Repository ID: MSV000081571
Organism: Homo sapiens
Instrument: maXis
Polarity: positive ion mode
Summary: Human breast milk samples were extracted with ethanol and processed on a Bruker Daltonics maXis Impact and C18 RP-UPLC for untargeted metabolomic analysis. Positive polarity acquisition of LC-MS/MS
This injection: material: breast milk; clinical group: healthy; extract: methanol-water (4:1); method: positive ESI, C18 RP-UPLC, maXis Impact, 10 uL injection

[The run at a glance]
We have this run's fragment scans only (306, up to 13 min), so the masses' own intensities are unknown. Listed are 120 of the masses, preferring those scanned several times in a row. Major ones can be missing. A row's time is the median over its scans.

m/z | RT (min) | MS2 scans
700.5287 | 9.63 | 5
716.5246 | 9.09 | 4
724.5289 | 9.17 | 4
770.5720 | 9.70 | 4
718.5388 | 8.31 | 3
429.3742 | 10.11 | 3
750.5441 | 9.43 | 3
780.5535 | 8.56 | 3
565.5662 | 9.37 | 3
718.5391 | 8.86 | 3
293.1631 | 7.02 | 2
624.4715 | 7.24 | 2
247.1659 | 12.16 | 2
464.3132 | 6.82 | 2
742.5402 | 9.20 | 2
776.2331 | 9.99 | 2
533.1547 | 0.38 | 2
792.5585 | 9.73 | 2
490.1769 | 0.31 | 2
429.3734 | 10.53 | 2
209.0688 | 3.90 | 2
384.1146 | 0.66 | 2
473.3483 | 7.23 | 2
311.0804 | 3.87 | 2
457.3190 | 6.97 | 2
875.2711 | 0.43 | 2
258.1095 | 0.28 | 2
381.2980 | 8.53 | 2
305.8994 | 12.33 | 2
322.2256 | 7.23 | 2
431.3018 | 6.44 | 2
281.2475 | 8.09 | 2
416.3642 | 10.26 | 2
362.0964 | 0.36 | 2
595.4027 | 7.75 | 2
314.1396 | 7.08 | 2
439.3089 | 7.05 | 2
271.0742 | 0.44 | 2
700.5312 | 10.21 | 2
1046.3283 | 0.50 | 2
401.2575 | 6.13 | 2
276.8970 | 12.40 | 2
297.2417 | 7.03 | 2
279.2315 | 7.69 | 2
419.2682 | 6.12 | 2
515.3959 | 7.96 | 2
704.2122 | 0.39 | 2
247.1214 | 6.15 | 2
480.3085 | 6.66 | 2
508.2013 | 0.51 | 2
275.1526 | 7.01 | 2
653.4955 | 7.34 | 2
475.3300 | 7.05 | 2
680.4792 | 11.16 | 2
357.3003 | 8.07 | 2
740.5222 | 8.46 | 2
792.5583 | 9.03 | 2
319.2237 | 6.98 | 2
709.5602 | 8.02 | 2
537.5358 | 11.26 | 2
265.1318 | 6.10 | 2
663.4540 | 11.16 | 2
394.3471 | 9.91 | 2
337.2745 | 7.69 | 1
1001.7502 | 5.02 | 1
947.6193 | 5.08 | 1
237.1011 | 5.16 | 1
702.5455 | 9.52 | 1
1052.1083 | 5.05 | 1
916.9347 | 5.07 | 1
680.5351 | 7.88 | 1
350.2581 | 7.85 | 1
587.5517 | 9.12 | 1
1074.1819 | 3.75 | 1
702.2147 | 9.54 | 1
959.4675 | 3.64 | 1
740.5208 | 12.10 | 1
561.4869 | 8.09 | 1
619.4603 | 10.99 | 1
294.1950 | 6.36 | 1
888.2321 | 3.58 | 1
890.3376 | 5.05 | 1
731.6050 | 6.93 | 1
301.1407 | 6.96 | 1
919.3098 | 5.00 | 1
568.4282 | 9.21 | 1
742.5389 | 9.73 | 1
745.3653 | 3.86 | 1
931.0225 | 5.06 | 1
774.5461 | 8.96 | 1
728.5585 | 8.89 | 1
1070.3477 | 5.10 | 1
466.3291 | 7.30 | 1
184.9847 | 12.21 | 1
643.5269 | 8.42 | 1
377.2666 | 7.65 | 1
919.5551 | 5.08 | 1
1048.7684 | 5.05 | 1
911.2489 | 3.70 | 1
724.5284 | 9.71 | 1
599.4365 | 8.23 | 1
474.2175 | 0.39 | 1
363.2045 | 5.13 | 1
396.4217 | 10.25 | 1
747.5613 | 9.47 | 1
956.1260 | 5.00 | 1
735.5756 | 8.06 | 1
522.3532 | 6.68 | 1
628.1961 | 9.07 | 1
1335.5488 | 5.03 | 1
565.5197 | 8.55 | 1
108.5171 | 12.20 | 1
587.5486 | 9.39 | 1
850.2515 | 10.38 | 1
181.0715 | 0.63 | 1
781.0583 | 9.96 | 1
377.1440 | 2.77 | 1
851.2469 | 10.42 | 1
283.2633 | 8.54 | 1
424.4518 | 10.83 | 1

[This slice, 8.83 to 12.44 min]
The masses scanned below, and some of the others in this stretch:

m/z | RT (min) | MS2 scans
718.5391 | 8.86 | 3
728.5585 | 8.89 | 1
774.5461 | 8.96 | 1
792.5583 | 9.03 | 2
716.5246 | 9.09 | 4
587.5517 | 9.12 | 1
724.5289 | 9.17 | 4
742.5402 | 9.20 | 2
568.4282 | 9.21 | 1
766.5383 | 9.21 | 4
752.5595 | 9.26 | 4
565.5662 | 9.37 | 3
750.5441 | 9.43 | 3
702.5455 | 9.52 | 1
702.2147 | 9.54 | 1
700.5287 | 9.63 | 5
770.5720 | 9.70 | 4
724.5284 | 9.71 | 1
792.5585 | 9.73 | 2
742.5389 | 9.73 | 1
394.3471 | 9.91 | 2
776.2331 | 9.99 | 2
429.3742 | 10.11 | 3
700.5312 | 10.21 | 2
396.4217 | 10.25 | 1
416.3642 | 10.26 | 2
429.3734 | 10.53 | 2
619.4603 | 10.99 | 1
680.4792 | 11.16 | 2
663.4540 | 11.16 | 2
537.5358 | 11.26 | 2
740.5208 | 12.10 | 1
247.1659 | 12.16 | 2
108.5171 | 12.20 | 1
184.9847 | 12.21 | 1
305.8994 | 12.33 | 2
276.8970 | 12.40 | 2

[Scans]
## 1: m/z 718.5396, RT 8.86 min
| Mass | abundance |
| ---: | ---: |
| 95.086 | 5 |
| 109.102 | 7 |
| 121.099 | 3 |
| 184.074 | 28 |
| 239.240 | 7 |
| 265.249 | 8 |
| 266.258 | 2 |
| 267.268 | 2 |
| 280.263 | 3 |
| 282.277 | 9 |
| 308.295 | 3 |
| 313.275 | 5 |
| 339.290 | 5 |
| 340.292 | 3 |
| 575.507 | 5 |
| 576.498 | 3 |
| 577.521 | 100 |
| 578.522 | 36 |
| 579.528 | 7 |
Ion formula C39H77NO8P+; adduct and structure open. Estimated probability 1.00.
Fragment ions:
  95.086 C7H11+
  109.102 C8H13+
  184.074 C5H15NO4P+
  282.277 C18H36NO+
  339.290 C21H39O3+
  577.521 C37H69O4+ (loss of C2H8NO4P)

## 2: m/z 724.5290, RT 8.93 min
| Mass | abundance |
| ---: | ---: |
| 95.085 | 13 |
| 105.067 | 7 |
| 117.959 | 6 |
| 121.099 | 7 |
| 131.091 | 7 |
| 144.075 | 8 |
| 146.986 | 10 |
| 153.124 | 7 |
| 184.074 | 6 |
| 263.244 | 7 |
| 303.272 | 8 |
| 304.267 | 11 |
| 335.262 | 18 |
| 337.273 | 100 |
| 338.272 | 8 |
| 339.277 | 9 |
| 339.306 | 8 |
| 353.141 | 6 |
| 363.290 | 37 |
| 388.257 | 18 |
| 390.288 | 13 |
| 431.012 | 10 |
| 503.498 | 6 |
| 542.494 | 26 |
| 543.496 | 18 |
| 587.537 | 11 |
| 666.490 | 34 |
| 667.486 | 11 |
Ion formula C41H75NO7P+; adduct and structure open. Estimated probability 0.98.
Fragment ions:
  95.085 C7H11+
  337.273 C21H37O3+
  339.306 C25H39+
  363.290 C23H39O3+
  542.494 C36H64NO2+ (loss of C5H11O5P)
  587.537 C39H71O3+ (loss of C2H4NO4P)

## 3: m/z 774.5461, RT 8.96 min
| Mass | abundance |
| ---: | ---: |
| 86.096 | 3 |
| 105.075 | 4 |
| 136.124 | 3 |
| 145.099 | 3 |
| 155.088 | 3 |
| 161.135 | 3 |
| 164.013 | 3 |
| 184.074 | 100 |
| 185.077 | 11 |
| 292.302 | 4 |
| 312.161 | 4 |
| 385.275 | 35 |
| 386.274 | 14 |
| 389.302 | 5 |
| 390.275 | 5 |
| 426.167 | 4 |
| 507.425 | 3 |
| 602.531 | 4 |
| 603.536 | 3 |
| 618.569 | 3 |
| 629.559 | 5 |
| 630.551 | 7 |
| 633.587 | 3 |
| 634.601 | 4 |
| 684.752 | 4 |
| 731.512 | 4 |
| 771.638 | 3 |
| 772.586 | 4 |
Ion formula C45H77NO7P+; adduct and structure open. Estimated probability 0.94. Class: Glycerophospholipids. A better scan would help confirm this.
Fragment ions:
  389.302 C25H41O3+
  390.275 C20H41NO4P+

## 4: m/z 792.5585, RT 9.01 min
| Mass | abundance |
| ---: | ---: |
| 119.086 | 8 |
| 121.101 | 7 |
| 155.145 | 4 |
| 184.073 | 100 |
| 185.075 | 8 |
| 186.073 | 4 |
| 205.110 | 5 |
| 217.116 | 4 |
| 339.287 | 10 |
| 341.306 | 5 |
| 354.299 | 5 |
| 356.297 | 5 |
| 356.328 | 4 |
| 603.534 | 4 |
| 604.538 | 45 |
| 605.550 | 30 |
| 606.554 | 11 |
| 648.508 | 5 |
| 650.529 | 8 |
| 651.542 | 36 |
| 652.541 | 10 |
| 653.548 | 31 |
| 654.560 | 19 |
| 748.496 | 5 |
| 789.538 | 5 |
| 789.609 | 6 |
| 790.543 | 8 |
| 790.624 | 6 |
Best ion formula, uncertain: C45H79NO8P+. A better scan would help confirm this. Estimated probability 0.76.
Fragment ions:
  119.086 C9H11+
  121.101 C9H13+
  184.073 C5H15NO4P+
  339.287 C21H39O3+
  341.306 C21H41O3+
  354.299 C21H40NO3+
  603.534 C39H71O4+ (loss of C6H8NO4P)
  605.550 C39H73O4+ (loss of C6H6NO4P)
  650.529 C39H73NO4P+ (loss of C6H6O4)
  652.541 C39H75NO4P+ (loss of C6H4O4)
  653.548 C43H73O4+ (loss of C2H6NO4P)

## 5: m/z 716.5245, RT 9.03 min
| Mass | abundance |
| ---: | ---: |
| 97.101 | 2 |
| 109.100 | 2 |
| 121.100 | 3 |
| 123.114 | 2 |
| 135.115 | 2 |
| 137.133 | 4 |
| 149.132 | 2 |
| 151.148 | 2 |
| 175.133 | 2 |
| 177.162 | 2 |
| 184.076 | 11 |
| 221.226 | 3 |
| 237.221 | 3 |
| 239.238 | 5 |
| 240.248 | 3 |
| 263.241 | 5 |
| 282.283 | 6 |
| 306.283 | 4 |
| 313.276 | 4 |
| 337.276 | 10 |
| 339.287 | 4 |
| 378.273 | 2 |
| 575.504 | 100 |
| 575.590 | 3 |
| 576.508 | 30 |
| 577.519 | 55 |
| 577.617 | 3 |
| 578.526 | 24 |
Ion formula C39H75NO8P+; adduct and structure open. Estimated probability 1.00.
Fragment ions:
  137.133 C10H17+
  184.076 C12H10NO+
  239.238 C16H31O+
  575.504 C37H67O4+ (loss of C2H8NO4P)
  577.519 C37H69O4+ (loss of C2H6NO4P)

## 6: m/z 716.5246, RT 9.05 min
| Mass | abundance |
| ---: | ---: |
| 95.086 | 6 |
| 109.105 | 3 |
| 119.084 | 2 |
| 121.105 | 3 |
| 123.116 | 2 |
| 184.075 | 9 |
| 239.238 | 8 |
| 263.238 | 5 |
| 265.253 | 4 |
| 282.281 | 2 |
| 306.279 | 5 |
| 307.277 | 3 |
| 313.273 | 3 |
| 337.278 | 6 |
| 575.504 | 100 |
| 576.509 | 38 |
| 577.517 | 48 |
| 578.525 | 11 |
Ion formula C39H75NO8P+; adduct and structure open. Estimated probability 1.00. Class: Glycerophospholipids.
Fragment ions:
  95.086 C7H11+
  184.075 C12H10NO+
  239.238 C16H31O+
  263.238 C18H31O+
  265.253 C18H33O+
  306.279 C20H36NO+
  575.504 C37H67O4+ (loss of C2H8NO4P)
  577.517 C37H69O4+ (loss of C2H6NO4P)

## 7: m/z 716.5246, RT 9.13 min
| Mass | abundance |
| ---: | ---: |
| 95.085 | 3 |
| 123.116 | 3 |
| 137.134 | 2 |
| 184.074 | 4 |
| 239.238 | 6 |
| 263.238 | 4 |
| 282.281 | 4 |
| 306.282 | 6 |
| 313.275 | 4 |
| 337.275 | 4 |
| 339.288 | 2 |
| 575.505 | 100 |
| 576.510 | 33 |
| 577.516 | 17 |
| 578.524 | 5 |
[M+H]+ of PE 34:2, C39H74NO8P (rule-based lipid annotation).
Fragment ions:
  239.238 C16H31O+
  575.505 C37H67O4+ (loss of C2H8NO4P)

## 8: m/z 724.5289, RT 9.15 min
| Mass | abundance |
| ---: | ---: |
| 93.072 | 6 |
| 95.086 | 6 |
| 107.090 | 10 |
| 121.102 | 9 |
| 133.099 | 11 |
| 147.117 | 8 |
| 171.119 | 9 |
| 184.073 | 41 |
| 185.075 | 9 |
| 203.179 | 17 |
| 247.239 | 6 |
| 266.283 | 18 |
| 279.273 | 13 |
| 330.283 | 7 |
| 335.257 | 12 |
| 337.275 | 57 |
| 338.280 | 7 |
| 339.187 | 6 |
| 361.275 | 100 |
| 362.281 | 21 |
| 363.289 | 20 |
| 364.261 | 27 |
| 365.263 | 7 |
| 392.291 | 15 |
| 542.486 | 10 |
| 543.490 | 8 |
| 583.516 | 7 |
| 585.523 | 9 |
Ion formula C41H75NO7P+; adduct and structure open. Estimated probability 1.00.
Fragment ions:
  95.086 C7H11+
  147.117 C11H15+
  184.073 C5H15NO4P+
  203.179 C15H23+
  266.283 C18H36N+
  335.257 C21H35O3+
  361.275 C23H37O3+
  363.289 C23H39O3+
  392.291 C20H43NO4P+
  585.523 C39H69O3+ (loss of C2H6NO4P)

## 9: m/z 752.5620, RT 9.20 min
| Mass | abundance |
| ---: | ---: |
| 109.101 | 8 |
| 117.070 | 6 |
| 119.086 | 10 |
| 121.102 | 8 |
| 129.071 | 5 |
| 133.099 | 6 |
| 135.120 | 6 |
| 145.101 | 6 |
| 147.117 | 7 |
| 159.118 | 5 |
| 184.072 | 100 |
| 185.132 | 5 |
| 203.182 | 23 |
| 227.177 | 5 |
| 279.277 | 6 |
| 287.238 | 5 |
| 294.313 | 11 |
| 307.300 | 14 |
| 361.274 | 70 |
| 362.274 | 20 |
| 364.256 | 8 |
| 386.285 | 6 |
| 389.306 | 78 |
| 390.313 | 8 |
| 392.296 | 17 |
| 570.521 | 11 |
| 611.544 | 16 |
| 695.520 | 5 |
Ion formula C43H79NO7P+; adduct and structure open. Estimated probability 0.99.
Fragment ions:
  109.101 C8H13+
  117.070 C9H9+
  119.086 C9H11+
  121.102 C9H13+
  145.101 C11H13+
  147.117 C11H15+
  184.072 C5H15NO4P+
  185.132 C14H17+
  287.238 C20H31O+
  307.300 C21H39O+
  361.274 C23H37O3+
  386.285 C28H36N+
  570.521 C38H68NO2+ (loss of C5H11O5P)

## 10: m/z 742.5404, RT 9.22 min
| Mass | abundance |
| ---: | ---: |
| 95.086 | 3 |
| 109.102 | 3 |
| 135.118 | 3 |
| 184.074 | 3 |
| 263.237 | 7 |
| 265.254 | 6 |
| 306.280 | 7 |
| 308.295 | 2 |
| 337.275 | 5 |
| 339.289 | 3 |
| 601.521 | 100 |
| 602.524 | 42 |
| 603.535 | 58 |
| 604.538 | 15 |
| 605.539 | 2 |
Lipid: PE 36:3 (C41H76NO8P, [M+H]+).
Fragment ions:
  263.237 C18H31O+
  306.280 C20H36NO+
  337.275 C21H37O3+
  601.521 C39H69O4+ (loss of C2H8NO4P)
  603.535 C39H71O4+ (loss of C2H6NO4P)

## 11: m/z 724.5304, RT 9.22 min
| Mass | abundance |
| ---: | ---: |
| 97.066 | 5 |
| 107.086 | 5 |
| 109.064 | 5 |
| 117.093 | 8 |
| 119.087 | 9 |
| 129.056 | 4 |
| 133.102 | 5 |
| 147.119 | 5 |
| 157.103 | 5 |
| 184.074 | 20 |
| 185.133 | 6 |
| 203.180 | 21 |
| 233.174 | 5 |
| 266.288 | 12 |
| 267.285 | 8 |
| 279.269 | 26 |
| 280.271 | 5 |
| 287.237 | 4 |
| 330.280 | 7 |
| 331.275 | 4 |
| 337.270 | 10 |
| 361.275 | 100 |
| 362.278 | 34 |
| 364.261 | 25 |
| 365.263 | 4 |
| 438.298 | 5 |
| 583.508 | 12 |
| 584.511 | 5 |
Ion formula C41H75NO7P+; adduct and structure open. Estimated probability 1.00.
Fragment ions:
  107.086 C8H11+
  184.074 C5H15NO4P+
  185.133 C14H17+
  203.180 C15H23+
  233.174 C12H25O4+
  279.269 C19H35O+
  287.237 C20H31O+
  330.280 C22H36NO+
  361.275 C23H37O3+
  438.298 C21H45NO6P+
  583.508 C39H67O3+ (loss of C2H8NO4P)

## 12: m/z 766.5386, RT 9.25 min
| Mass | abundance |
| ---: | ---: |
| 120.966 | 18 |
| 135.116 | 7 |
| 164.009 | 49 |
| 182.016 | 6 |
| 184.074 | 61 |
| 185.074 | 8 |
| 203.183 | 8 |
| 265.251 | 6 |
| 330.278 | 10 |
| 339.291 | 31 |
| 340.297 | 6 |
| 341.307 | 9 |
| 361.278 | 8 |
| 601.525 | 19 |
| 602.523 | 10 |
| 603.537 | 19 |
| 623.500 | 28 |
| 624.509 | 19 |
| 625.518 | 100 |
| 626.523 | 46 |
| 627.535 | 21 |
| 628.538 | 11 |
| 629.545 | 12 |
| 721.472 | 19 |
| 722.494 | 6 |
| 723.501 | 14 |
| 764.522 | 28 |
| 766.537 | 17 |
Ion formula C43H77NO8P+; adduct and structure open. Estimated probability 0.95.
Fragment ions:
  135.116 C10H15+
  184.074 C5H15NO4P+
  265.251 C18H33O+
  330.278 C22H36NO+
  339.291 C24H37N+•
  602.523 C35H73NO4P+ (loss of C8H4O4)
  603.537 C42H69NO+•
  624.509 C37H71NO4P+ (loss of C6H6O4)
  625.518 C41H69O4+ (loss of C2H8NO4P)
  627.535 C41H71O4+ (loss of C2H6NO4P)
  629.545 C41H73O4+ (loss of C2H4NO4P)
  766.537 precursor

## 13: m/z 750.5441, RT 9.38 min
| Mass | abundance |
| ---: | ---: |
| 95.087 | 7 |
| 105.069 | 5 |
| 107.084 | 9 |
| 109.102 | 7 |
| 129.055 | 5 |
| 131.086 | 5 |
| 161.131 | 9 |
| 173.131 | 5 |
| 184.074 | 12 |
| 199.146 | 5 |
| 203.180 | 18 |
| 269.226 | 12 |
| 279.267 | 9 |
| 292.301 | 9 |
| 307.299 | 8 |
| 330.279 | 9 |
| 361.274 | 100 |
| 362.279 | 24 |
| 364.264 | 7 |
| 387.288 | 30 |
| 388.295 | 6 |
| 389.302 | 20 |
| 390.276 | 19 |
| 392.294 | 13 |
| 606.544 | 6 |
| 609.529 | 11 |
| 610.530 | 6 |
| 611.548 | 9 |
Ion formula C43H77NO7P+; adduct and structure open. Estimated probability 1.00.
Fragment ions:
  105.069 C8H9+
  129.055 C6H9O3+
  131.086 C10H11+
  161.131 C12H17+
  184.074 C5H15NO4P+
  203.180 C15H23+
  269.226 C20H29+
  279.267 C19H35O+
  292.301 C20H38N+
  307.299 C21H39O+
  330.279 C22H36NO+
  361.274 C23H37O3+
  364.264 C25H34NO+
  387.288 C25H39O3+
  388.295 C21H43NO3P+
  389.302 C25H41O3+
  390.276 C20H41NO4P+
  392.294 C27H38NO+
  606.544 C38H72NO4+ (loss of C5H5O3P)

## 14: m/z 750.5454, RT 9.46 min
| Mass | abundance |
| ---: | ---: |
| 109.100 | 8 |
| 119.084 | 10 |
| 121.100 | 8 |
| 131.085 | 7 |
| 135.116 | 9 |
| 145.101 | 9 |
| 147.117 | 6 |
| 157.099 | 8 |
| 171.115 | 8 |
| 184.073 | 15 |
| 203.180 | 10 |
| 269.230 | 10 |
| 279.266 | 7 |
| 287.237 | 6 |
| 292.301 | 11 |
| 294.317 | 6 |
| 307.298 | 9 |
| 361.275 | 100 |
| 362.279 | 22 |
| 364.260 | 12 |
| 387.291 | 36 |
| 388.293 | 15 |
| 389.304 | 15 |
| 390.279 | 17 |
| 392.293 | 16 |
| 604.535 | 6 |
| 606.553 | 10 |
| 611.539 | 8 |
Ion formula C43H77NO7P+; adduct and structure open. Estimated probability 0.94.
Fragment ions:
  109.100 C8H13+
  121.100 C9H13+
  131.085 C10H11+
  135.116 C10H15+
  145.101 C11H13+
  147.117 C11H15+
  184.073 C5H15NO4P+
  203.180 C15H23+
  287.237 C20H31O+
  292.301 C20H38N+
  307.298 C21H39O+
  361.275 C26H35N+•
  364.260 C18H39NO4P+
  389.304 C25H41O3+
  390.279 C27H36NO+
  611.539 C41H71O3+ (loss of C2H6NO4P)

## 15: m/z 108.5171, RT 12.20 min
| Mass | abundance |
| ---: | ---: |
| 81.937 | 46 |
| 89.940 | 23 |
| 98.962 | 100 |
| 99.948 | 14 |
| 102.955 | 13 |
Reads as inorganic or metal-containing ion. Estimated probability 0.80.

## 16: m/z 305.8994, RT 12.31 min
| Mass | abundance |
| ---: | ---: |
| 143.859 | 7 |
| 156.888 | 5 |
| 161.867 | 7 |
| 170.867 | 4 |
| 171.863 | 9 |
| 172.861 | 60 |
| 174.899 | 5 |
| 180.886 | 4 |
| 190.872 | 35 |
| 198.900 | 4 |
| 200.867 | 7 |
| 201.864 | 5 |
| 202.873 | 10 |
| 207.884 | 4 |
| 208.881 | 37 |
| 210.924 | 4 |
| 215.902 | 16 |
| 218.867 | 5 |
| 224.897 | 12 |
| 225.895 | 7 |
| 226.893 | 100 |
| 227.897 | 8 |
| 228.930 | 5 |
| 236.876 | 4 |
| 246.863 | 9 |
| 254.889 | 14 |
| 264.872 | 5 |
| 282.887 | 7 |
Reads as inorganic or metal-containing ion. Estimated probability 0.80.

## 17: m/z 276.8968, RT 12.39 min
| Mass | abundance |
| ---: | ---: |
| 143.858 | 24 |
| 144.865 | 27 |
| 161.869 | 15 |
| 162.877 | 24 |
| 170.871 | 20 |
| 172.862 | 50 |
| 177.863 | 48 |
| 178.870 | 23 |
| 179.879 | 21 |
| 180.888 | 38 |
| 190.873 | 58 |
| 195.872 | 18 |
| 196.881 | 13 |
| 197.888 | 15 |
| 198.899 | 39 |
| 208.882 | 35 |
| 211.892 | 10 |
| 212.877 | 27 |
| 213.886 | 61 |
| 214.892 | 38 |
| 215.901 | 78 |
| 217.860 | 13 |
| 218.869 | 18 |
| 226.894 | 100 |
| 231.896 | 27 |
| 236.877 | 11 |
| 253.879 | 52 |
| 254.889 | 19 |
Reads as inorganic or metal-containing ion. Estimated probability 0.80.

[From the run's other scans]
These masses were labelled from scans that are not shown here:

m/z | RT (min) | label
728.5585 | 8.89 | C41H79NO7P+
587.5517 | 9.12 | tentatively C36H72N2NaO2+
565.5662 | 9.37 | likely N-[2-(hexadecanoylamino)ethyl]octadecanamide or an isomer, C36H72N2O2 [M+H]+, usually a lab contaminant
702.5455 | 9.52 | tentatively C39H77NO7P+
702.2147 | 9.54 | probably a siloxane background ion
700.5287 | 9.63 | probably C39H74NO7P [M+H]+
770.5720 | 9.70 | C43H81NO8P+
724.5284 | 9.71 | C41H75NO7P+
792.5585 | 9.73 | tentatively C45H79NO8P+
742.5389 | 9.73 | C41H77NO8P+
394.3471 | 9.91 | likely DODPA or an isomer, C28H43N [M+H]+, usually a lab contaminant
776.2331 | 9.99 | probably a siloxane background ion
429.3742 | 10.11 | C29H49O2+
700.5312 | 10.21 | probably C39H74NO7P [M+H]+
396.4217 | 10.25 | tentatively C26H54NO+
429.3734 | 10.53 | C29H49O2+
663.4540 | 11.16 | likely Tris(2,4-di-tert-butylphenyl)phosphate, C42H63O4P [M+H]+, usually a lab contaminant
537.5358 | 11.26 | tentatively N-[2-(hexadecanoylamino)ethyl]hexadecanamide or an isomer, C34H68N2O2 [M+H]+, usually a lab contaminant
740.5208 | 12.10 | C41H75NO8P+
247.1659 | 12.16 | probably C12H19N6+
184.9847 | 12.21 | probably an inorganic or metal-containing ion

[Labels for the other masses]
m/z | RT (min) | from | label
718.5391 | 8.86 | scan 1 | C39H77NO8P+
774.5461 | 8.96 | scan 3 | probably C45H77NO7P+
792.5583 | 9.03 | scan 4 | tentatively C45H79NO8P+
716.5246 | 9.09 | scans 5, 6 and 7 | PE 34:2, C39H74NO8P [M+H]+
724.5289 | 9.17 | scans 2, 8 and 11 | C41H75NO7P+
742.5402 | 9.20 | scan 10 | PE 36:3, C41H76NO8P [M+H]+
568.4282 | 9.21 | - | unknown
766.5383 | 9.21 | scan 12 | C43H77NO8P+
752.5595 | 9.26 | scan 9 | C43H79NO7P+
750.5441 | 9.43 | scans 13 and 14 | C43H77NO7P+
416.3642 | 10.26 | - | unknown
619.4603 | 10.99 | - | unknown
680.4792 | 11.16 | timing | probably [M+NH4]+ of the molecule that gives 663.4540 (likely Tris(2,4-di-tert-butylphenyl)phosphate), usually a lab contaminant
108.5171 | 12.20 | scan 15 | probably an inorganic or metal-containing ion
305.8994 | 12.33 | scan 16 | probably an inorganic or metal-containing ion
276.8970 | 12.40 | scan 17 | probably an inorganic or metal-containing ion

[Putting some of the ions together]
- At 11.16 min, 2 masses probably come from one molecule, likely Tris(2,4-di-tert-butylphenyl)phosphate (C42H63O4P), usually a lab contaminant: 663.4540 [M+H]+ and 680.4792 [M+NH4]+.